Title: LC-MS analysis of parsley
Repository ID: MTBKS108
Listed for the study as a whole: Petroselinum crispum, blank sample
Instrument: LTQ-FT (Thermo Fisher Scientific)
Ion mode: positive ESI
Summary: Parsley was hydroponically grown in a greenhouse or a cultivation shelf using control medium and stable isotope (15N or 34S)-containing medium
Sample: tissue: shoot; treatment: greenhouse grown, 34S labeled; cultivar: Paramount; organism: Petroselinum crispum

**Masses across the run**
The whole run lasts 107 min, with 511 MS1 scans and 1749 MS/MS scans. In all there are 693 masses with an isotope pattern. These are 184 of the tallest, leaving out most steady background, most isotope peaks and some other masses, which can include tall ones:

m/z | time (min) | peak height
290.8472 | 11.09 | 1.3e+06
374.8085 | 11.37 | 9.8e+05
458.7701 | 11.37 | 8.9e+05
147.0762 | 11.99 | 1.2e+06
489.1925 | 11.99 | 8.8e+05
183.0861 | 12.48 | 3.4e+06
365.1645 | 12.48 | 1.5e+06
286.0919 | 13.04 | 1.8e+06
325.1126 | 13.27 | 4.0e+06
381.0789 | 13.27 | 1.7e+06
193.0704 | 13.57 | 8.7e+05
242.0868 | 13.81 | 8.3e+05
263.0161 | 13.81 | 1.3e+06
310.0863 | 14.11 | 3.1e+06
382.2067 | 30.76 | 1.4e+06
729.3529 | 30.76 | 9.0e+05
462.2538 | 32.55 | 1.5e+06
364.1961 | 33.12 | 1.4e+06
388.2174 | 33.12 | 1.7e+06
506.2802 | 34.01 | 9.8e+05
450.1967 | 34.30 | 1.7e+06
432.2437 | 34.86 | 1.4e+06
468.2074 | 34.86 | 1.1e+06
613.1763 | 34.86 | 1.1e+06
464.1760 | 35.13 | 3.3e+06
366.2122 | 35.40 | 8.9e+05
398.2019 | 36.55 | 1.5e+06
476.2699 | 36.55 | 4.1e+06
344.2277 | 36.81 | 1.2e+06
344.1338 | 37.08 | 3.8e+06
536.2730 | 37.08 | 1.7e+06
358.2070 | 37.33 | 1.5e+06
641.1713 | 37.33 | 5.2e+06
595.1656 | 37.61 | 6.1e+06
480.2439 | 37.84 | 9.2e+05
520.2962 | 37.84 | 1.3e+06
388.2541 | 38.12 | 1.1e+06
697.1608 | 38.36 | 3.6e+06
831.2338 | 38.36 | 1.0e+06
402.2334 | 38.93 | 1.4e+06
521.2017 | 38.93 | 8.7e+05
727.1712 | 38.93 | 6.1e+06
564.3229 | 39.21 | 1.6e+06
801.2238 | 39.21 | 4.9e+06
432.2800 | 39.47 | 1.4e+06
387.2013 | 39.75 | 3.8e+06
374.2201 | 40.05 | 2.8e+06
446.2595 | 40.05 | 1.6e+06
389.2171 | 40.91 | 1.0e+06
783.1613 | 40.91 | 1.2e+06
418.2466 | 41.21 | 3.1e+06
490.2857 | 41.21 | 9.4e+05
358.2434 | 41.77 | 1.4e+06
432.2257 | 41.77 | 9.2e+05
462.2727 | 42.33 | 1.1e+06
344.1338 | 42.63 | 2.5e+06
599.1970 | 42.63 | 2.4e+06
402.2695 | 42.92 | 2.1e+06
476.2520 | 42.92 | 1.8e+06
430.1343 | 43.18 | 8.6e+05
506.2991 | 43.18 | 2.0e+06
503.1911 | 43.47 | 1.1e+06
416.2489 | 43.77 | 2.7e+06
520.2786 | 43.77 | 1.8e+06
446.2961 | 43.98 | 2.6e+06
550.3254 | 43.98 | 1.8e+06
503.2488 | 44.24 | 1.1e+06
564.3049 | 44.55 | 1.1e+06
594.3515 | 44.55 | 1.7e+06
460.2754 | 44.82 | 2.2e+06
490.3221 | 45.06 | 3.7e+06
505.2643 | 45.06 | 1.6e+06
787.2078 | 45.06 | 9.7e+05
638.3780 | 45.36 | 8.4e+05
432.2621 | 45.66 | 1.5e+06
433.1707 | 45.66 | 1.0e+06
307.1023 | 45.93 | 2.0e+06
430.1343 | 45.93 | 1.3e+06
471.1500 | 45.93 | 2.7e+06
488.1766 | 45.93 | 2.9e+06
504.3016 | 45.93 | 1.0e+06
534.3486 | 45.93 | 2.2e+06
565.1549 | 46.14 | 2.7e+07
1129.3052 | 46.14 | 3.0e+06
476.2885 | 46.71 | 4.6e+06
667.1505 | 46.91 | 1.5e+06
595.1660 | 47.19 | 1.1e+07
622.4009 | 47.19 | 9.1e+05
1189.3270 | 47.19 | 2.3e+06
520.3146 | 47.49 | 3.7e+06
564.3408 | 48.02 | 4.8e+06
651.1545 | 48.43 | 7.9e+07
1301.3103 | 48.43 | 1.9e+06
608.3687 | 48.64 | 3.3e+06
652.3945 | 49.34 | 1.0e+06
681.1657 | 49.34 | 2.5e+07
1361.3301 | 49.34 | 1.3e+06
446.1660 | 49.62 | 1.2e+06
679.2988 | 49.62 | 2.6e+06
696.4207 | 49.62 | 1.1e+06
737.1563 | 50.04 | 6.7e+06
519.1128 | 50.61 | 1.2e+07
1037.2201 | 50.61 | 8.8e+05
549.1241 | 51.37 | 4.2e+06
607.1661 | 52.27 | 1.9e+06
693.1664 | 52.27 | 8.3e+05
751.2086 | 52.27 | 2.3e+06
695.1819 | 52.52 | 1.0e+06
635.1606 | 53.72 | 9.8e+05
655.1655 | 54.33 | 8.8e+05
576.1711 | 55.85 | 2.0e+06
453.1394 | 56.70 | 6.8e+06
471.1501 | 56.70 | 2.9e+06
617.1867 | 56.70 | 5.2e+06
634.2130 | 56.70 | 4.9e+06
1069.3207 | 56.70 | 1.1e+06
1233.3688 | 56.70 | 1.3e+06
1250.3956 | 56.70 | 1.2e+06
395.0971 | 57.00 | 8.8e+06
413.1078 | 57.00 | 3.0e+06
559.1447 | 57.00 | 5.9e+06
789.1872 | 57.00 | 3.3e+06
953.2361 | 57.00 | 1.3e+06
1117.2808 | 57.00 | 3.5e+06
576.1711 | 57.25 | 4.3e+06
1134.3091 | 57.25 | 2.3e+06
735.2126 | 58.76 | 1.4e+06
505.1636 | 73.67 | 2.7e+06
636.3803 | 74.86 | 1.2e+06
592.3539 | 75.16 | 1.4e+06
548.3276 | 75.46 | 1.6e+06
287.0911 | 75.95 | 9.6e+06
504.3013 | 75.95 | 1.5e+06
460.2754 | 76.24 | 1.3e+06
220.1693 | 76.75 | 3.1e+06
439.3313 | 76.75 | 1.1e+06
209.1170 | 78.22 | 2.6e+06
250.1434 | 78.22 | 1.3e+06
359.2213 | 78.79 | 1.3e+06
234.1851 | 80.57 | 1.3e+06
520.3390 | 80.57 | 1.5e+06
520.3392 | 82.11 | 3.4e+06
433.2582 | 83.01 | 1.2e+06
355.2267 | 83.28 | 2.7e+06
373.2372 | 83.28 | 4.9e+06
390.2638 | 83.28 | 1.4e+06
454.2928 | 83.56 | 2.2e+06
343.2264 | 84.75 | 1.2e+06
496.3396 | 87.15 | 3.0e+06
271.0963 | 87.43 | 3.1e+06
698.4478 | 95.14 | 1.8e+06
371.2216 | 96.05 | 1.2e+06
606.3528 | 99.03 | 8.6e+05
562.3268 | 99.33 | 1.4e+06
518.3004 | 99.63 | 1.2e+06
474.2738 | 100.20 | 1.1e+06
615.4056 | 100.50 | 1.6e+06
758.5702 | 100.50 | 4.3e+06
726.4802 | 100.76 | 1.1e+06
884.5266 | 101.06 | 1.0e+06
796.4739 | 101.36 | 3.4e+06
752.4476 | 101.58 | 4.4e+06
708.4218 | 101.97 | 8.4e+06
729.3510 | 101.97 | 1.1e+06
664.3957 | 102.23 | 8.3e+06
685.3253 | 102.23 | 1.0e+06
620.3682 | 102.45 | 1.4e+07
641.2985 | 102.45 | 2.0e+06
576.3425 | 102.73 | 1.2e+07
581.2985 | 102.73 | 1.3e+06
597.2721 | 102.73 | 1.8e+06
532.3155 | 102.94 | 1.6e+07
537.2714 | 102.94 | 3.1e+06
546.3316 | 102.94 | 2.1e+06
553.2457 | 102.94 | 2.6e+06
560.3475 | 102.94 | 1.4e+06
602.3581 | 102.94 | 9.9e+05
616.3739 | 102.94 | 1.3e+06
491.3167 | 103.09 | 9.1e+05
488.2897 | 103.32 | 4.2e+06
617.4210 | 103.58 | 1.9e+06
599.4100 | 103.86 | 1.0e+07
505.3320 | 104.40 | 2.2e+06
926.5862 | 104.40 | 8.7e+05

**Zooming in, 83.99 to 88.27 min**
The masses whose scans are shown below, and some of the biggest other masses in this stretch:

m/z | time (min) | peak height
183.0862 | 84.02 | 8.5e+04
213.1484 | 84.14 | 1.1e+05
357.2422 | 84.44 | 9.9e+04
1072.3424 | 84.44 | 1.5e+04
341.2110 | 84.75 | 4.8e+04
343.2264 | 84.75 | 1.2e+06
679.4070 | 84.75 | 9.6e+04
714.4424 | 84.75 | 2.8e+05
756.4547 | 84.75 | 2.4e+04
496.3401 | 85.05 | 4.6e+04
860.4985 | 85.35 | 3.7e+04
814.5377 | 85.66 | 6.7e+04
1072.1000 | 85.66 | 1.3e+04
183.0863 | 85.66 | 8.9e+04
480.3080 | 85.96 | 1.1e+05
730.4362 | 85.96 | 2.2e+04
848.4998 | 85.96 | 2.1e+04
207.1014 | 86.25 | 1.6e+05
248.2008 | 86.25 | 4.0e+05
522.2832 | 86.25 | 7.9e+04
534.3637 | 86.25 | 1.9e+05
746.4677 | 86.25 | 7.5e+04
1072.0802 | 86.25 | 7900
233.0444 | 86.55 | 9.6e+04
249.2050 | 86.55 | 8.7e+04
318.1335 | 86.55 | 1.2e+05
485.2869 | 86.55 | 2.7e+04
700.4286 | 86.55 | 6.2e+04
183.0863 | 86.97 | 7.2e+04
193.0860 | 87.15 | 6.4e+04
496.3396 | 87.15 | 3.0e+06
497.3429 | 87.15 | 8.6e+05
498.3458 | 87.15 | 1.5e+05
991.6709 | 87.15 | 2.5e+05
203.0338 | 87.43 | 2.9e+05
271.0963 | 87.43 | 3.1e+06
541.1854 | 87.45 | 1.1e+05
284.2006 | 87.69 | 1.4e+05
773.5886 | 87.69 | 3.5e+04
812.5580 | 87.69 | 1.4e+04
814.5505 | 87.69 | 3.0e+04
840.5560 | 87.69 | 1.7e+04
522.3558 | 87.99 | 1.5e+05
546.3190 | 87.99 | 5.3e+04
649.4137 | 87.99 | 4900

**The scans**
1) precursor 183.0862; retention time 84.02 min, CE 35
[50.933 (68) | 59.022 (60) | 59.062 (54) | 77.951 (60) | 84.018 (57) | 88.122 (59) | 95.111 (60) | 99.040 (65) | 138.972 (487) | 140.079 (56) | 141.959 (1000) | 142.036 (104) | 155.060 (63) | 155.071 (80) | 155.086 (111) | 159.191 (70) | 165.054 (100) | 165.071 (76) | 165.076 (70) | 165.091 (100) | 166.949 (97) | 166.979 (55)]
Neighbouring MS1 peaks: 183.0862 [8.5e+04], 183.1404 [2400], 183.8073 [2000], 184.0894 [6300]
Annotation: Tentative composition C6H15O6+. Much of the strong signal is not assigned to this ion.

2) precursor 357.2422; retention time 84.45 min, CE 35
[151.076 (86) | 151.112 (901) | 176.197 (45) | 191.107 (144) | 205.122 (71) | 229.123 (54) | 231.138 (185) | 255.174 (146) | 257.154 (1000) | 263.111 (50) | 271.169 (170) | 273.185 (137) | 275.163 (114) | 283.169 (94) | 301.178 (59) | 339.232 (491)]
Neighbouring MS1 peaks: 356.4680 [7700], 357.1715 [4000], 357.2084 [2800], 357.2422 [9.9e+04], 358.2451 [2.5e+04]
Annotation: Composition C23H33O3+; not identified further. Estimated probability 0.96.

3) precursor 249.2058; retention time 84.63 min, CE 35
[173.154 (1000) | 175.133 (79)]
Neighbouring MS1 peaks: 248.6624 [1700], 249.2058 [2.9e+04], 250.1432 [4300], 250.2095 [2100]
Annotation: Tentative composition C13H29O4+. A better scan would help confirm this. Estimated probability 0.70.

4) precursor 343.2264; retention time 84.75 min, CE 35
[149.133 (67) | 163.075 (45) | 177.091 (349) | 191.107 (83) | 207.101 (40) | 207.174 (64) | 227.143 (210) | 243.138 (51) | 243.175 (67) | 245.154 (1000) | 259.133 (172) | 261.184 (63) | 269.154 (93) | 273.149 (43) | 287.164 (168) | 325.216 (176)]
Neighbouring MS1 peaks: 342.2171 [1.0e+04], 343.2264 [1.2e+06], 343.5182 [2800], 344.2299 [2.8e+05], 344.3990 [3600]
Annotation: Composition C22H31O3+; not identified further. Estimated probability 1.00.

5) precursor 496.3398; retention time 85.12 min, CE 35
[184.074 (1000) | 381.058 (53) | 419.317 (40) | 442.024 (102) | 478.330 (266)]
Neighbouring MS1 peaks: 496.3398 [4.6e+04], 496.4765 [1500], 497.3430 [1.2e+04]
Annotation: Composition C24H51NO7P+; not identified further. Estimated probability 0.99. Class: Glycerophospholipids.

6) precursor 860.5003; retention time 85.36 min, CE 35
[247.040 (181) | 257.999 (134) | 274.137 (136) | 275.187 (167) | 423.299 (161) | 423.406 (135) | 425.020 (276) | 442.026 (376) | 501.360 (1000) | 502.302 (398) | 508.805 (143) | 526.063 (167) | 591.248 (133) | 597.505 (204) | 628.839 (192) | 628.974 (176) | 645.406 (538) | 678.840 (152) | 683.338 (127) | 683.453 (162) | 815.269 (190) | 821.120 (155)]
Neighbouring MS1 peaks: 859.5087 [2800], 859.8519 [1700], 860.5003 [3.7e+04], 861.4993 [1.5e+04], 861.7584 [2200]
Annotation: Tentative composition C43H74NO16+.

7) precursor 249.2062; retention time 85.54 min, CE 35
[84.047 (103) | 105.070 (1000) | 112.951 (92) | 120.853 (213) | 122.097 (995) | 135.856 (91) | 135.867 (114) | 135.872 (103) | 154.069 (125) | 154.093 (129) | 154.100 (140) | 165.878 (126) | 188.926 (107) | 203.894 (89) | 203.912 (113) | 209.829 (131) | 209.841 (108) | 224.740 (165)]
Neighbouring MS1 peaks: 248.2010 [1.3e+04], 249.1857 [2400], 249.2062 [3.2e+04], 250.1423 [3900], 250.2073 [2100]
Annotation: Unknown.

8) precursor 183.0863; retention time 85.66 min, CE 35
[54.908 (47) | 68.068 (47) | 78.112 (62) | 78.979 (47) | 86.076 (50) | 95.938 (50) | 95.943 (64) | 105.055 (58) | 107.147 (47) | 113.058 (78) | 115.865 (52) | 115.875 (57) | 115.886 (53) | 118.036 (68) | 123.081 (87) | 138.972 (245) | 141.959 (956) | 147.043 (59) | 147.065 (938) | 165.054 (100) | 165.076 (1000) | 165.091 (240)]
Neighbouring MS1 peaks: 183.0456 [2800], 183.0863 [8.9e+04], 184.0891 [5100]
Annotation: Likely Mannitol, OCC(O)C(O)C(O)C(O)CO or a close isomer (C6H14O6, [M+H]+). Estimated probability 0.80.

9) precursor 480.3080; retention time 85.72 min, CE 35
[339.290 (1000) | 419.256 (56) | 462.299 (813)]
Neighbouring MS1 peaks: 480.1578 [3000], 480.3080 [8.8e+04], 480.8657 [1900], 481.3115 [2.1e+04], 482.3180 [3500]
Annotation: [M+H]+ of LPE 18:1, C23H46NO7P (rule-based lipid annotation).

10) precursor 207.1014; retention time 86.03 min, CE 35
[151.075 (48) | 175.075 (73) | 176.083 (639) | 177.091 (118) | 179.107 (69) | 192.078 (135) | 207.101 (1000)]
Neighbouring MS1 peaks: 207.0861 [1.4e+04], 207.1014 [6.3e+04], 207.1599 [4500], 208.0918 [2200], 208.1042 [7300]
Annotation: Composition C12H15O3+; not identified further. Estimated probability 1.00.

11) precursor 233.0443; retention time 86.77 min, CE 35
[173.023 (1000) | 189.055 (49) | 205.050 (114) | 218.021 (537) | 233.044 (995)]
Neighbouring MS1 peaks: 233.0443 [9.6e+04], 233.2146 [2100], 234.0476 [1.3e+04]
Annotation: Likely formula C12H8O5 ([M+H]+, ion C12H9O5+). Estimated probability 0.98. Class: Coumarins and derivatives.
Chance of each structure for C12H8O5 [M+H]+:
- COc1c2c(cc3ccc(=O)oc13)C1OC1O2 (0.16)
- 8-Hydroxybergapten, COc1c2ccoc2c(O)c2oc(=O)ccc12 (0.08)
- 5-Hydroxyxanthotoxin, COc1c2occc2c(O)c2ccc(=O)oc12 (0.04)
- none of these (0.72)

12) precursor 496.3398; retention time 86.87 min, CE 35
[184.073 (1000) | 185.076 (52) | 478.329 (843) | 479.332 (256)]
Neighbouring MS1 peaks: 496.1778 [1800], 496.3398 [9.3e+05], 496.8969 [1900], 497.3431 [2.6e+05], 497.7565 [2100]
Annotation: Composition C24H51NO7P+; not identified further. Estimated probability 0.99. Class: Glycerophospholipids.

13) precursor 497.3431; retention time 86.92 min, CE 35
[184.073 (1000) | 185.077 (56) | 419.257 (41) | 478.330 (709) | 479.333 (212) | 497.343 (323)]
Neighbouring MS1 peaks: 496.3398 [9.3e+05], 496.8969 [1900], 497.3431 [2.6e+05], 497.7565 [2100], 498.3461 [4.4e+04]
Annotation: Tentative composition C24H51NO7P+. The selected precursor is its M+1 isotope peak. Estimated probability 0.87.

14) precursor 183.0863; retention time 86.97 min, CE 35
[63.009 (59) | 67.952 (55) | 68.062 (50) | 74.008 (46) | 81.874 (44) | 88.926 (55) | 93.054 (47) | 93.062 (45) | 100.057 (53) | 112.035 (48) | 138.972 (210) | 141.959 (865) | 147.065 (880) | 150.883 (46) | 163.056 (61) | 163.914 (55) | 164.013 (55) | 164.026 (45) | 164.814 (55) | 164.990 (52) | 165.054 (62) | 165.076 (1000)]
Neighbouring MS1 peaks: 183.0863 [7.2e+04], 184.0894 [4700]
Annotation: Likely Mannitol, OCC(O)C(O)C(O)C(O)CO or a close isomer (C6H14O6, [M+H]+). Estimated probability 0.78.

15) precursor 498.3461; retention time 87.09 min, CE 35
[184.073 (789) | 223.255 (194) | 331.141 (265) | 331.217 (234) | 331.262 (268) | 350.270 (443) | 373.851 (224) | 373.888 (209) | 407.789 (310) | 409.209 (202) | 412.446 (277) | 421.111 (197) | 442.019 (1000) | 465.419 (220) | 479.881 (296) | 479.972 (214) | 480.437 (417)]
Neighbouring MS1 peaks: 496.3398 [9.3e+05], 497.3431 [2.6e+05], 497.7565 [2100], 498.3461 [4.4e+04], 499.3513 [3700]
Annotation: Tentative composition C24H51NO7P+. The selected precursor is its M+2 isotope peak.

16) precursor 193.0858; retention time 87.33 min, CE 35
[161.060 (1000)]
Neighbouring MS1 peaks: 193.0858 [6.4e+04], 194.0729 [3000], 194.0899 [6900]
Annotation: Composition C11H13O3+; not identified further. Estimated probability 1.00.
Chance of each structure for C11H12O3 [M+H]+:
- methyl 4-methoxycinnamate, COC(=O)C=Cc1ccc(OC)cc1 (0.20)
- none of these (0.80)

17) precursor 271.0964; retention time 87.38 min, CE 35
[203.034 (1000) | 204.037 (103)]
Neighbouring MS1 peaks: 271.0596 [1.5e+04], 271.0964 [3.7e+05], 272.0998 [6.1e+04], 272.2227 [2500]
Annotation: Composition C16H15O4+; not identified further. Estimated probability 0.99. Class: Coumarins and derivatives.
Chance of each structure for C16H14O4 [M+H]+:
- Imperatorin, CC(C)=CCOc1c2occc2cc2ccc(=O)oc12 (0.19)
- isoimperatorin, CC(C)=CCOc1c2ccoc2cc2oc(=O)ccc12 (0.11)
- none of these (0.70)

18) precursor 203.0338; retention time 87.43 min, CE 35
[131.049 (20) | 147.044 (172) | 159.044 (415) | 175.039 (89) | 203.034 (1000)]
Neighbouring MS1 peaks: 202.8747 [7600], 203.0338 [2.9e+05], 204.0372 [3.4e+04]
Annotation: Elutes with scan 17, whose fragments include this mass, so it may be a piece broken off in the ion source. Going by this scan only: Composition C11H7O4+; not identified further. Estimated probability 0.99. Class: Coumarins and derivatives.

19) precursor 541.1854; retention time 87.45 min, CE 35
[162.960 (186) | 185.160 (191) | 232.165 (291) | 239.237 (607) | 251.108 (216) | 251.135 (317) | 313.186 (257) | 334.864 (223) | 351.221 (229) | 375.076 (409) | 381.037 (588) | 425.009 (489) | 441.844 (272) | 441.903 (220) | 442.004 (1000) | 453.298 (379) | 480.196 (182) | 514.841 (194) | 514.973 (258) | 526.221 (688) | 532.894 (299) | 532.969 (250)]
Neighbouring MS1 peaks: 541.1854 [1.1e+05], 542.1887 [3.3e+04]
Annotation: Tentative composition C32H29O8+. Another ion of the same compound would help confirm this. Much of the strong signal is not assigned to this ion.

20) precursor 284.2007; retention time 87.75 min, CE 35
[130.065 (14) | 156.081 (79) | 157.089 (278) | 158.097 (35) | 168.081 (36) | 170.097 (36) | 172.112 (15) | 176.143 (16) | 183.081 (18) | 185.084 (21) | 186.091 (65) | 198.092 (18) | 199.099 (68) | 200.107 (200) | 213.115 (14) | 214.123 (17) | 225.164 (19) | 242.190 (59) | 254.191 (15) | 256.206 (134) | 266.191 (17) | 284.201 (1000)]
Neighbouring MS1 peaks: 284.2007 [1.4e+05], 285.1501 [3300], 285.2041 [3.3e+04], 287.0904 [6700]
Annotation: Composition C19H26NO+; not identified further. Estimated probability 0.94.

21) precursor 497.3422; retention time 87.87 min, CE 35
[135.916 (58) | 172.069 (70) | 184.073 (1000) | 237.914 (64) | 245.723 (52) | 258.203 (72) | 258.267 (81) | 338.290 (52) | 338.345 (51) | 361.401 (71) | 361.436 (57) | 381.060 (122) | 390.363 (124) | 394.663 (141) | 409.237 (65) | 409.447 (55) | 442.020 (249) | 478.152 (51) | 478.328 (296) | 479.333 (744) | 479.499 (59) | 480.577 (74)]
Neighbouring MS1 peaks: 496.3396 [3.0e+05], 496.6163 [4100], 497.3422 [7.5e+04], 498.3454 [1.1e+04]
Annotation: Tentative composition C24H51NO7P+. The selected precursor is its M+1 isotope peak. Estimated probability 0.81.

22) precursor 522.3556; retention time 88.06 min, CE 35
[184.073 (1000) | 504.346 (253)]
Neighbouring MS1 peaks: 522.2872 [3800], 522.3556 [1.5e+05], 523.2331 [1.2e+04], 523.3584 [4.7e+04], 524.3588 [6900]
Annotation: Composition C26H53NO7P+; not identified further. Estimated probability 1.00. Class: Glycerophospholipids.

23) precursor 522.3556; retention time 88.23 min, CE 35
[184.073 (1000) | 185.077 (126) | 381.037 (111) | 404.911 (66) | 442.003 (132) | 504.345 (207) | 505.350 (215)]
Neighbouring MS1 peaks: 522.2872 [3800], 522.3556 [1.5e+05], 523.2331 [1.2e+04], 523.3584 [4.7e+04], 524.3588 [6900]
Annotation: Composition C26H53NO7P+; not identified further. A better scan would help confirm this. Estimated probability 0.98.

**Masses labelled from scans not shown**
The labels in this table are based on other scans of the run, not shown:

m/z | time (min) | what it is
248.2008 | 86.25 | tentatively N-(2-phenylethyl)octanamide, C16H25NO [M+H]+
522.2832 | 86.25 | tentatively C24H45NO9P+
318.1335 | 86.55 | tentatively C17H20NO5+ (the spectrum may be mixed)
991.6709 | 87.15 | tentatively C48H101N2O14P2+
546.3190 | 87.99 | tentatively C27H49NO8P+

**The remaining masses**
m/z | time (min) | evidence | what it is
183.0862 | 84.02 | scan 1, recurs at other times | tentatively C6H15O6+ (the spectrum may be mixed) (perhaps background, or a peak's tail)
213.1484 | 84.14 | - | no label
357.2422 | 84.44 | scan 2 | C23H33O3+
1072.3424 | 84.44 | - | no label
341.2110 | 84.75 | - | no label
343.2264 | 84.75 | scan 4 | C22H31O3+
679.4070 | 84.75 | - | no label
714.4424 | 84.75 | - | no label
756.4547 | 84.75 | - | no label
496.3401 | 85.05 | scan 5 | C24H51NO7P+
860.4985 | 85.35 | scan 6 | tentatively C43H74NO16+
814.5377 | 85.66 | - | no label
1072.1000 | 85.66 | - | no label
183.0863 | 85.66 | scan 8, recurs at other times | likely Mannitol or an isomer, C6H14O6 [M+H]+ (perhaps background, or a peak's tail)
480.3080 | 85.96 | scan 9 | LPE 18:1, C23H46NO7P [M+H]+
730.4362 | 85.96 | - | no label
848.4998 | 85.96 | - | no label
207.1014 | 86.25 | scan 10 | C12H15O3+
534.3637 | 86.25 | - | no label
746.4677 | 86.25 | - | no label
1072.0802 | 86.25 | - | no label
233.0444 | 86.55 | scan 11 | probably C12H8O5 [M+H]+
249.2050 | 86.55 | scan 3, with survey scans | probably an isotope peak of 248.2008, and not the ion that its scan alone suggests
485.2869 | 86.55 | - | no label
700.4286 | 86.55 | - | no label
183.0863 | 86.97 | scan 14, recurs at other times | likely Mannitol or an isomer, C6H14O6 [M+H]+ (perhaps background, or a peak's tail)
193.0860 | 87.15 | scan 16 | C11H13O3+
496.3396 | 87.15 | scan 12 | C24H51NO7P+
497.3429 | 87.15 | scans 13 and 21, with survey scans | probably an isotope peak of 496.3396
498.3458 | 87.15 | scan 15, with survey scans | probably an isotope peak of 496.3396
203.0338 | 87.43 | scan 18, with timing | C11H7O4+, probably an in-source fragment of the molecule that gives 271.0963 (C16H15O4+)
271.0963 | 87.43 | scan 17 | C16H15O4+
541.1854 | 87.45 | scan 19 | tentatively C32H29O8+ (the spectrum may be mixed)
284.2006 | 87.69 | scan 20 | C19H26NO+
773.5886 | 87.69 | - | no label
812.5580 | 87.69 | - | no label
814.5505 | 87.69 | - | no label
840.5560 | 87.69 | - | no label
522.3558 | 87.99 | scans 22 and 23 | C26H53NO7P+
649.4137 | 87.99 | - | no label